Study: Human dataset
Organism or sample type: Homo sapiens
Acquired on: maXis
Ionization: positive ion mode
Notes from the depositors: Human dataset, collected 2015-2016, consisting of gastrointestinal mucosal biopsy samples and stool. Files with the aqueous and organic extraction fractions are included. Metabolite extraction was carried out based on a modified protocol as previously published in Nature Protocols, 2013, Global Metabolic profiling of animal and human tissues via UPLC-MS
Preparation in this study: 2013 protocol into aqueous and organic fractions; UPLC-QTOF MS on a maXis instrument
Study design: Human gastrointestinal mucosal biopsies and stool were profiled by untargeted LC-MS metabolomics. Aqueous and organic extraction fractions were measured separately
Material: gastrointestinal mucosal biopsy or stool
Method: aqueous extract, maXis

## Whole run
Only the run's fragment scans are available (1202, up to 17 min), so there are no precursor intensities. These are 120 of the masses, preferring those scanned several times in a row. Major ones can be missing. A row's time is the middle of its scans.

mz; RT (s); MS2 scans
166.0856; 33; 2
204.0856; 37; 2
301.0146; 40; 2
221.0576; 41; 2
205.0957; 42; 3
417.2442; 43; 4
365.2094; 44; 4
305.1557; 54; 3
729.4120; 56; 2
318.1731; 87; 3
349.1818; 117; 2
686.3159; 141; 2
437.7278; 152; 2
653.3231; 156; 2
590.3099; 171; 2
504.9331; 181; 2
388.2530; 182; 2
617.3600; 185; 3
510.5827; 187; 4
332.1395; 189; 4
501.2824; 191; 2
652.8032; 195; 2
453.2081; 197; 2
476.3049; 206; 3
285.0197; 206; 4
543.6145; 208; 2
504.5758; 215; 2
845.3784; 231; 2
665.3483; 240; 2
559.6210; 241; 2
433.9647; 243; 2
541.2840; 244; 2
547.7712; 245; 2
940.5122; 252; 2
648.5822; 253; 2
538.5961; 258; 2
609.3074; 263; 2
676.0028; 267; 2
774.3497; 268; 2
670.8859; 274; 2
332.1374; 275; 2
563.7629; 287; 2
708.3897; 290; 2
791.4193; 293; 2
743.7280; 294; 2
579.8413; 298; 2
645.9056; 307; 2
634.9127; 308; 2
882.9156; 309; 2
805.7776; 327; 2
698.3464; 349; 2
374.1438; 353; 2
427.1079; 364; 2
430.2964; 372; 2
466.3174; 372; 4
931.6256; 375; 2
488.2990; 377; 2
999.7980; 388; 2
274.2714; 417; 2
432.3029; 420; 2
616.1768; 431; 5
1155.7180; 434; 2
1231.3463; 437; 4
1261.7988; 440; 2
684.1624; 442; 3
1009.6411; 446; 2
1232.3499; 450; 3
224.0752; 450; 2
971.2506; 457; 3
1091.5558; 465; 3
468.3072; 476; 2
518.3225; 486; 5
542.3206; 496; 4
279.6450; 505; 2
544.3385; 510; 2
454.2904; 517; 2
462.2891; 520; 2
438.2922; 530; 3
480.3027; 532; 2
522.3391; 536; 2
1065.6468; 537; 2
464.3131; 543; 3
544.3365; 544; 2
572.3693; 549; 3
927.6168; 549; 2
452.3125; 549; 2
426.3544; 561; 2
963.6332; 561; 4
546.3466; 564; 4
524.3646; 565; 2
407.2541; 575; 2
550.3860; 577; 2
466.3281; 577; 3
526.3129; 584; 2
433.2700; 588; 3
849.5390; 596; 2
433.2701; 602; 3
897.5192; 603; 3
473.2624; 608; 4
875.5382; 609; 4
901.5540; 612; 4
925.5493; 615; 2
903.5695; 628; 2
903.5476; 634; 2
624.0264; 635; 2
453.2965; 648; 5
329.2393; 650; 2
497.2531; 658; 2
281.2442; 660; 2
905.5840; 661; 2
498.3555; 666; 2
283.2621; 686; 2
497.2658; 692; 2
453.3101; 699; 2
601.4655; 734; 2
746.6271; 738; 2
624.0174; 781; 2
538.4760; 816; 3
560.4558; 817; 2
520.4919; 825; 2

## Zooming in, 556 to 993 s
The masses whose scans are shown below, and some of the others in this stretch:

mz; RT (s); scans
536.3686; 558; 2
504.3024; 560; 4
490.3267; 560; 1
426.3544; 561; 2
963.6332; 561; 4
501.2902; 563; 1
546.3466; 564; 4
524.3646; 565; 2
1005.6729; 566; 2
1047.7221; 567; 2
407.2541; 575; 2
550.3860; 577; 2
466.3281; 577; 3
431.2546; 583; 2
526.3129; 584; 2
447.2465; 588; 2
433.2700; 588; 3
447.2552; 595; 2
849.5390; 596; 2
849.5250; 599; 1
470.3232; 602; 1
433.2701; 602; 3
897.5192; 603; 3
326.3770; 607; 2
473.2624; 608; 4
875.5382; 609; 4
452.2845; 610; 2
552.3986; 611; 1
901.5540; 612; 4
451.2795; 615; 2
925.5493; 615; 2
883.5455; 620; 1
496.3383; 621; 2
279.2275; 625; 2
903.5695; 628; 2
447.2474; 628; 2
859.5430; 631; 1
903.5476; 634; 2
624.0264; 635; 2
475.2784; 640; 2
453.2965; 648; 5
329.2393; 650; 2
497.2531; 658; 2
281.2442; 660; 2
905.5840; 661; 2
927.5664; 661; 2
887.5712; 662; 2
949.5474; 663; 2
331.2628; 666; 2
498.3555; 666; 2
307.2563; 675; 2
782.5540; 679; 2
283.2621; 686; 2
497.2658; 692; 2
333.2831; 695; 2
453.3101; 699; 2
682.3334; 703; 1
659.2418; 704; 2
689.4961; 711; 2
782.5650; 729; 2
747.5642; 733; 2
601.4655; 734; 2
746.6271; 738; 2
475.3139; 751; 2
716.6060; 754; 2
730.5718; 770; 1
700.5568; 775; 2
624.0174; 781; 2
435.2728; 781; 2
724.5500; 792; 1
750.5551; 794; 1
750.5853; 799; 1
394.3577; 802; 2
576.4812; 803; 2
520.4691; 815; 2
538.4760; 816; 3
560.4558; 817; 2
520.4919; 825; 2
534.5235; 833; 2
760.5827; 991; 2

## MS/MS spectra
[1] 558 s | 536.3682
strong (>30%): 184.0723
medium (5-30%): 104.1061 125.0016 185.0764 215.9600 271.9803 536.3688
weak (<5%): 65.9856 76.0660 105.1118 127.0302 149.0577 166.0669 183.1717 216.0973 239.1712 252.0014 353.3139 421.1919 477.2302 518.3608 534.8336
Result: A weak lead: LPC 19:1 or its isomer PC O-19:1, C27H54NO7P, [M+H]+. Estimated probability 0.60.
Fragment ions:
104.1061 C5H14NO+
149.0577 C9H9O2+
184.0723 C5H15NO4P+
216.0973 C6H19NO5P+
518.3608 C27H53NO6P+
536.3688 C27H55NO7P+ precursor

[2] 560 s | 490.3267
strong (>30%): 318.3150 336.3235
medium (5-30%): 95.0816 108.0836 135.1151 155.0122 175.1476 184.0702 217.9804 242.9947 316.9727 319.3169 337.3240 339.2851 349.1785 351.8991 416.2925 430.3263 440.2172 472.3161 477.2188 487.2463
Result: Ion formula probably C25H49NO6P+. This scan alone may not settle the call.

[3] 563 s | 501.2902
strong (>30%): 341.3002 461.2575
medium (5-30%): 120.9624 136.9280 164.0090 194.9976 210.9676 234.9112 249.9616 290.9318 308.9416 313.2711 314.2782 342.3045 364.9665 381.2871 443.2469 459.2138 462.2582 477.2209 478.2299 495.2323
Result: Ion formula probably C24H47NaO7P+. This ion alone may not settle the call. Estimated probability 0.57.
Fragment ions:
313.2711 C19H37O3+
341.3002 C21H41O3+
443.2469 C21H41NaO6P+
461.2575 C21H43NaO7P+

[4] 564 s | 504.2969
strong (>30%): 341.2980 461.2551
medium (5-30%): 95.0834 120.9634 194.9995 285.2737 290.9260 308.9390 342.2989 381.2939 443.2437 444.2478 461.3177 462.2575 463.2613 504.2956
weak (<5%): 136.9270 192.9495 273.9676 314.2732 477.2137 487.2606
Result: Ion formula probably C28H42NO7+. The call may need more than this one scan.

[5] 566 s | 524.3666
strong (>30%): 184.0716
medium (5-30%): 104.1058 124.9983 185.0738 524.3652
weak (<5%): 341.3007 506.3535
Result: Fragments are those of a lysophosphatidylcholine. Mass fits LPC 18:0, C26H54NO7P, as [M+H]+.
Fragment ions:
104.1058 C5H14NO+
124.9983 C2H6O4P+
184.0716 C5H15NO4P+
341.3007 C21H41O3+
506.3535 C26H53NO6P+
524.3652 C26H55NO7P+ precursor

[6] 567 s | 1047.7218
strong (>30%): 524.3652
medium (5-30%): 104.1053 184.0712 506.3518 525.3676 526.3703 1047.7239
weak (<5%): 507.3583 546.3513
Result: Elutes with scan 5, and together they fit one molecule, C26H54NO7P, as [M+H]+ there and [2M+H]+ here. The ion is then C52H109N2O14P2+.

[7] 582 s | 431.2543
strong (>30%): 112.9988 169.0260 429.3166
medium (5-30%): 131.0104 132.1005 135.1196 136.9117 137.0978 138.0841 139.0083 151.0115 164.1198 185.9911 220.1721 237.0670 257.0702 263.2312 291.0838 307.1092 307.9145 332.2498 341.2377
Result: Ion formula probably C22H40O6P+. This ion alone may not settle the call. Estimated probability 0.73.
Fragment ions:
112.9988 CH6O4P+
131.0104 CH8O5P+

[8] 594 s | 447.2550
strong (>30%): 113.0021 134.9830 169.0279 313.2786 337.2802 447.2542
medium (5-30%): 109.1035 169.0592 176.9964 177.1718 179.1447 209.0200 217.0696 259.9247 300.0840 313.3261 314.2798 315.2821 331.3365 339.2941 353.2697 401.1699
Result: No confident match or formula.

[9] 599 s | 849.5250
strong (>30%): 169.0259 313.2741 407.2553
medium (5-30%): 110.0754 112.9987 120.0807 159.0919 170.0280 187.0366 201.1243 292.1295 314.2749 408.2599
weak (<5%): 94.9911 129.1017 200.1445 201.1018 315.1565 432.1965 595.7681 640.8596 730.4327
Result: Ion formula probably C40H83O14P2+. Estimated probability 0.67.
Fragment ions:
112.9987 CH6O4P+
169.0259 C4H10O5P+
313.2741 C19H37O3+

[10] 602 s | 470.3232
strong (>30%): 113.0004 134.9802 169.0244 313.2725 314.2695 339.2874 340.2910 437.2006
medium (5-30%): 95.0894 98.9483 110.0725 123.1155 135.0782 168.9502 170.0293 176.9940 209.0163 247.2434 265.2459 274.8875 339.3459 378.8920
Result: Ion formula probably C22H49NO7P+. Estimated probability 0.59.
Fragment ions:
113.0004 CH6O4P+
123.1155 C9H15+
169.0244 C4H10O5P+
176.9940 C5H6O5P+
313.2725 C19H37O3+
314.2695 C18H36NO3+
339.2874 C21H39O3+

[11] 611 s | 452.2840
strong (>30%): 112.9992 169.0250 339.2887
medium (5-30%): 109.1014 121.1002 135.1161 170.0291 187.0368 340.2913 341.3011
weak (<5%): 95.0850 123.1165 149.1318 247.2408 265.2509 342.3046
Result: By mass alone: 135.1161 C10H15+, 121.1002 C9H13+, 109.1014 C8H13+.

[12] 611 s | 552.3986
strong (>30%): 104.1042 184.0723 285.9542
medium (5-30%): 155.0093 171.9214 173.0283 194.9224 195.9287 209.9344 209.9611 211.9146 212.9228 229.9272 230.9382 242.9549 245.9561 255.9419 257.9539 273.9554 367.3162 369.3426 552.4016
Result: Ion formula probably C28H59NO7P+. This scan alone may not settle the call. Much of the strong signal is not assigned to this ion.

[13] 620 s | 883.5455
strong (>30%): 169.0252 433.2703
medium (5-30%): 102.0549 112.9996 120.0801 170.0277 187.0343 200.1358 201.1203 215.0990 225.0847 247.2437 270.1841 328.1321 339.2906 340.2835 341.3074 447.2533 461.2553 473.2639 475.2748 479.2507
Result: By mass alone: 102.0549 C4H8NO2+.

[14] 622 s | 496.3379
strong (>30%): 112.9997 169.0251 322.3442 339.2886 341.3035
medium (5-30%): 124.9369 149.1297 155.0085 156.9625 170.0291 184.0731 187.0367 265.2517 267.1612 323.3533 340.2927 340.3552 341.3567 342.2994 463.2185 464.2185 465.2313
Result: Candidate ion formulas, none certain: C24H51NO7P+ 0.41.

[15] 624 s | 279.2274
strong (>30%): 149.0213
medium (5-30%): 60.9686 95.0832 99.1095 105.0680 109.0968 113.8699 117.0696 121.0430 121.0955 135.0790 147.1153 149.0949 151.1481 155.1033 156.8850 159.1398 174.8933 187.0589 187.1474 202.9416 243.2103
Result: By mass alone: 121.0955 C4H13N2O2+.

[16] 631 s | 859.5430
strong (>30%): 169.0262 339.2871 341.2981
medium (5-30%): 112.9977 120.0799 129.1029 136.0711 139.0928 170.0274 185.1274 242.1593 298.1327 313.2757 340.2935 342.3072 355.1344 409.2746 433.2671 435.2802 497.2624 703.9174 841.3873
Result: Unassigned.

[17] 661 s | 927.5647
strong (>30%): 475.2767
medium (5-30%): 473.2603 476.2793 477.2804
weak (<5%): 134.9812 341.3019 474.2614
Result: Ion formula probably C44H90NaO14P2+. Estimated probability 0.88. Likely class: Glycerophospholipids.
Fragment ions:
341.3019 C21H41O3+

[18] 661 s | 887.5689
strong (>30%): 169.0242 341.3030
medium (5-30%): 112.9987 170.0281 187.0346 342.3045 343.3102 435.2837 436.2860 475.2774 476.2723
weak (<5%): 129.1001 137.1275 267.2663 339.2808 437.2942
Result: A weak lead: PI 38:4, C47H83O13P, [M+H]+. This scan alone may not settle the call. Estimated probability 0.67.
Fragment ions:
112.9987 CH6O4P+
169.0242 C4H10O5P+
187.0346 C4H12O6P+
267.2663 C18H35O+
341.3030 C21H41O3+

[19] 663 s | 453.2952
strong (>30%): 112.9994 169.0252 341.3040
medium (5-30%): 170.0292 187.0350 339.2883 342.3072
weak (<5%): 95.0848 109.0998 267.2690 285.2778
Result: Ion C22H46O7P+, likely [M+H]+ of C22H45O7P; structure open. Estimated probability 0.99. Likely class: Glycerophospholipids.
Structure candidates for C22H45O7P [M+H]+, most likely first:
CCCCCCCCCCCCCCCCCC(=O)OCC(O)COP(=O)(O)OC: 0.53
CCCCCCCCCCCCCCCCCC(=O)OC(CO)COP(=O)(O)OC (in silico): 0.03
not listed: 0.44
Fragment ions:
95.0848 C7H11+
112.9994 CH6O4P+
169.0252 C4H10O5P+
187.0350 C4H12O6P+
339.2883 C21H39O3+
341.3040 C21H41O3+

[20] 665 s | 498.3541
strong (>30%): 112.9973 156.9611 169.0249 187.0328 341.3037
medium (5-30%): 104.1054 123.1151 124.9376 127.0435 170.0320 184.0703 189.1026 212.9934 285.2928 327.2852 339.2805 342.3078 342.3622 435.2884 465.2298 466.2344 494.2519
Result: By mass alone: 104.1054 C5H14NO+.

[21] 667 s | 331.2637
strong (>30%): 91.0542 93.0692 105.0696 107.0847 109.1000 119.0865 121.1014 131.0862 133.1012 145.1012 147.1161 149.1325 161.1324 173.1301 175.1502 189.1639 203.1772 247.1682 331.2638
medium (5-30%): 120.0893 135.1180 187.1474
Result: Composition C22H35O2+; not identified further. Estimated probability 1.00.
Fragment ions:
91.0542 C7H7+
93.0692 C7H9+
105.0696 C8H9+
107.0847 C8H11+
109.1000 C8H13+
121.1014 C9H13+
131.0862 C10H11+
133.1012 C10H13+
145.1012 C11H13+
147.1161 C11H15+
149.1325 C11H17+
161.1324 C12H17+
173.1301 C13H17+
187.1474 C14H19+
189.1639 C14H21+
203.1772 C15H23+
247.1682 C16H23O2+
331.2638 C22H35O2+ precursor

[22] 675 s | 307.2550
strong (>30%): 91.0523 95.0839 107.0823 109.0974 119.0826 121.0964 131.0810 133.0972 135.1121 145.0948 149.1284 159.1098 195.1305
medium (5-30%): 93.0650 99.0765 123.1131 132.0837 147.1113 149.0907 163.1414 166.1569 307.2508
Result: By mass alone: 147.1113 C6H15N2O2+.

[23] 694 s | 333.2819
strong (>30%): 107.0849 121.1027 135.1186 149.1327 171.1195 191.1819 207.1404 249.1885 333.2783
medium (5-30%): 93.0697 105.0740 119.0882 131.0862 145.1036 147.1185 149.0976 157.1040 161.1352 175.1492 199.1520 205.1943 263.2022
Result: By mass alone: 149.1327 C11H17+, 107.0849 C8H11+, 93.0697 C7H9+.

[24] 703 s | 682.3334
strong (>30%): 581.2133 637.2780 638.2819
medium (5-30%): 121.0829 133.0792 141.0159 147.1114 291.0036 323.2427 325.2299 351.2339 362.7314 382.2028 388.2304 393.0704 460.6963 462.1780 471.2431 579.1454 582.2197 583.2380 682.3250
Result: By mass alone: 147.1114 C6H15N2O2+.

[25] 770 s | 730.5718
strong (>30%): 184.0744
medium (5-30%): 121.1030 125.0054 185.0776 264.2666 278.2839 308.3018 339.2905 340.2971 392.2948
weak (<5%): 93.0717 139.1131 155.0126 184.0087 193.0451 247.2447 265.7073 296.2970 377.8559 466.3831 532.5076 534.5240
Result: Ion formula probably C41H81NO7P+. Estimated probability 0.81. Likely class: Glycerophospholipids.
Fragment ions:
264.2666 C18H34N+
278.2839 C19H36N+
340.2971 C24H38N+
392.2948 C27H38NO+
532.5076 C35H66NO2+
534.5240 C35H68NO2+

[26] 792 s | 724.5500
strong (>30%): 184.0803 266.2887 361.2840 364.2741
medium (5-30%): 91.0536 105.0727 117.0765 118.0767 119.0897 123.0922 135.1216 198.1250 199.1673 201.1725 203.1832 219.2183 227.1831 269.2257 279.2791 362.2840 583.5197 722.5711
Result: By mass alone: 123.0922 C7H11N2+, 91.0536 C7H7+.

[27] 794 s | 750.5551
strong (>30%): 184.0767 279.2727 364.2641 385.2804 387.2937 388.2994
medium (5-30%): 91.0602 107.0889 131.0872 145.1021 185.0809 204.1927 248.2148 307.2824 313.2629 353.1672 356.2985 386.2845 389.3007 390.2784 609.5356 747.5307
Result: Mass differences fit C2H8NO4P to 609.5356.

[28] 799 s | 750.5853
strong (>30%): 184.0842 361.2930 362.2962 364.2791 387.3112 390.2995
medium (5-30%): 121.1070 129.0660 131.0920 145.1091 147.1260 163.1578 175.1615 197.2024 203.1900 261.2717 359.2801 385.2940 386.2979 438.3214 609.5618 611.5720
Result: Mass differences fit C2H8NO4P to 609.5618.

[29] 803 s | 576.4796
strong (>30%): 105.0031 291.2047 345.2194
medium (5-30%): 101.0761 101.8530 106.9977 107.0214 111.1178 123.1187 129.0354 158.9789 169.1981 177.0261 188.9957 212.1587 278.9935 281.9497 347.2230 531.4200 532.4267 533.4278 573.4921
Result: Mass differences fit C2H7N to 531.4200.

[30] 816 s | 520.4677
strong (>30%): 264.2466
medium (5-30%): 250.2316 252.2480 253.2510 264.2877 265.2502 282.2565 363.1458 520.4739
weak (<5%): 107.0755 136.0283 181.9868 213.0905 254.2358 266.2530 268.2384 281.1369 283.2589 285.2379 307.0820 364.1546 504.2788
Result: Ion formula probably C33H62NO3+. This ion alone may not settle the call.

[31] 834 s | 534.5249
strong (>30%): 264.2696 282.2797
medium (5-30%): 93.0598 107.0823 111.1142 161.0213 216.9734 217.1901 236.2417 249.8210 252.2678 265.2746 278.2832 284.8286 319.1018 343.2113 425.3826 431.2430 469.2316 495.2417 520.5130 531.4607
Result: Lipid: Cer 18:1;O2/17:0 (C35H69NO3, [M+H-H2O]+). Double-bond positions are not determined.
Fragment ions:
252.2678 C17H34N+
278.2832 C19H36N+
282.2797 C18H36NO+

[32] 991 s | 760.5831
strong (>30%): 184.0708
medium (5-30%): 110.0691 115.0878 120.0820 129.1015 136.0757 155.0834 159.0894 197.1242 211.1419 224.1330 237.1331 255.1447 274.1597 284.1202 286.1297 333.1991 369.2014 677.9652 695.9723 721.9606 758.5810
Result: [M+H]+ of PC 34:1, C42H82NO8P (rule-based lipid annotation).
Fragment ions:
136.0757 C8H10NO+
184.0708 C5H15NO4P+
274.1597 C20H20N+

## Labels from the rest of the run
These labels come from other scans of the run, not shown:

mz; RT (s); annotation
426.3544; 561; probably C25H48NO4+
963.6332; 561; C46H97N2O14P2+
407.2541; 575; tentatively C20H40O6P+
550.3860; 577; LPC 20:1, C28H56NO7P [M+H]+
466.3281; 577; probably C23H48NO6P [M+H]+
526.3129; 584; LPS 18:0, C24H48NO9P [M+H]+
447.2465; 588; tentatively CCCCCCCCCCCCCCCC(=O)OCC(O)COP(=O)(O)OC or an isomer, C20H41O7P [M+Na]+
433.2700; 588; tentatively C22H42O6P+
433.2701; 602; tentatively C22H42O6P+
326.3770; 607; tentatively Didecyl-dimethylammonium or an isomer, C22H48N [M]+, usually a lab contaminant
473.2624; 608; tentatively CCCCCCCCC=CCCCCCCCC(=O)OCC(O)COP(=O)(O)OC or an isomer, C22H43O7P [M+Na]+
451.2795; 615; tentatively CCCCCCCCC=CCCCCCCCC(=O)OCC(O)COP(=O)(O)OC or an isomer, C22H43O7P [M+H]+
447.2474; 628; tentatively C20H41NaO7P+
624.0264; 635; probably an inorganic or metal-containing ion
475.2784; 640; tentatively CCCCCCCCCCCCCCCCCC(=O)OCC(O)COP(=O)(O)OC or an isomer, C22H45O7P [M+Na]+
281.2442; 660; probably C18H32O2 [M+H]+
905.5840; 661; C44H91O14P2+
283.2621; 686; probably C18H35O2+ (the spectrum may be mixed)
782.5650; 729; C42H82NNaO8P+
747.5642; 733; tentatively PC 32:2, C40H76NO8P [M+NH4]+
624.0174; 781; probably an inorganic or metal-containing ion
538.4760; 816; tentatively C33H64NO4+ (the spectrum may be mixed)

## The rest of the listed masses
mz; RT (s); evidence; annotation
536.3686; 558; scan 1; tentatively LPC 19:1 or its isomer PC O-19:1, C27H54NO7P [M+H]+
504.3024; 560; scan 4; tentatively C28H42NO7+
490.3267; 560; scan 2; tentatively C25H49NO6P+
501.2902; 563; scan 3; tentatively C24H47NaO7P+
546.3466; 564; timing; probably [M+Na]+ of the molecule that gives 524.3646 (LPC 18:0)
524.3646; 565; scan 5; LPC 18:0, C26H54NO7P [M+H]+
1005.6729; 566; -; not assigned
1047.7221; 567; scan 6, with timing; probably [2M+H]+ of the molecule that gives 524.3646 (LPC 18:0)
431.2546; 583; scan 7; tentatively C22H40O6P+
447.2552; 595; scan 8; not assigned
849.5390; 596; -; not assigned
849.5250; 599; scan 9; tentatively C40H83O14P2+
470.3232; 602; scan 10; tentatively C22H49NO7P+
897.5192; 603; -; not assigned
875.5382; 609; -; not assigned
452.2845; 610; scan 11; not assigned
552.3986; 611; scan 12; tentatively C28H59NO7P+ (the spectrum may be mixed)
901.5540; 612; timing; probably [2M+H]+ of the molecule that gives 451.2795 (tentatively CCCCCCCCC=CCCCCCCCC(=O)OCC(O)COP(=O)(O)OC or an isomer)
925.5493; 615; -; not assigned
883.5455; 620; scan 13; not assigned
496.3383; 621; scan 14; not assigned
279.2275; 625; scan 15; not assigned
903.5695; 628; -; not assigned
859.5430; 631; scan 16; not assigned
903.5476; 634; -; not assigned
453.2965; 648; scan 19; probably C22H45O7P [M+H]+
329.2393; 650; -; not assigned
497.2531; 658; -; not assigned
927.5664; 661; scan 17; tentatively C44H90NaO14P2+
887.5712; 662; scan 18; tentatively PI 38:4, C47H83O13P [M+H]+
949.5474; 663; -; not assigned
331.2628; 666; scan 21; C22H35O2+
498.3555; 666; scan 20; not assigned
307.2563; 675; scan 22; not assigned
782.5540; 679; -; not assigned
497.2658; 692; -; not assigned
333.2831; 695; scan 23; not assigned
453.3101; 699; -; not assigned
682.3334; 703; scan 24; not assigned
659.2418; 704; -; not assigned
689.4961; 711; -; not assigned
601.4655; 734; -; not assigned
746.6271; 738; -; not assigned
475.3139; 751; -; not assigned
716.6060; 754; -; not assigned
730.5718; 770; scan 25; tentatively C41H81NO7P+
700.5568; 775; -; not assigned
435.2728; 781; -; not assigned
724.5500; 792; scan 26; not assigned
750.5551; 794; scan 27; not assigned
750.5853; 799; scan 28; not assigned
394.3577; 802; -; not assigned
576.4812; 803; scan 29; not assigned
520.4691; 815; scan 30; tentatively C33H62NO3+
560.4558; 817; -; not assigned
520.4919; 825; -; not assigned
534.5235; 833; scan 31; Cer 18:1;O2/17:0, C35H69NO3 [M+H-H2O]+
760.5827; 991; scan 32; PC 34:1, C42H82NO8P [M+H]+

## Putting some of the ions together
- At 565 s, 3 masses probably come from one molecule, LPC 18:0 (C26H54NO7P): 524.3646 [M+H]+, 546.3466 [M+Na]+ and 1047.7221 [2M+H]+.
- At 615 s, 2 masses probably come from one molecule, tentatively CCCCCCCCC=CCCCCCCCC(=O)OCC(O)COP(=O)(O)OC or an isomer (C22H43O7P): 451.2795 [M+H]+ and 901.5540 [2M+H]+.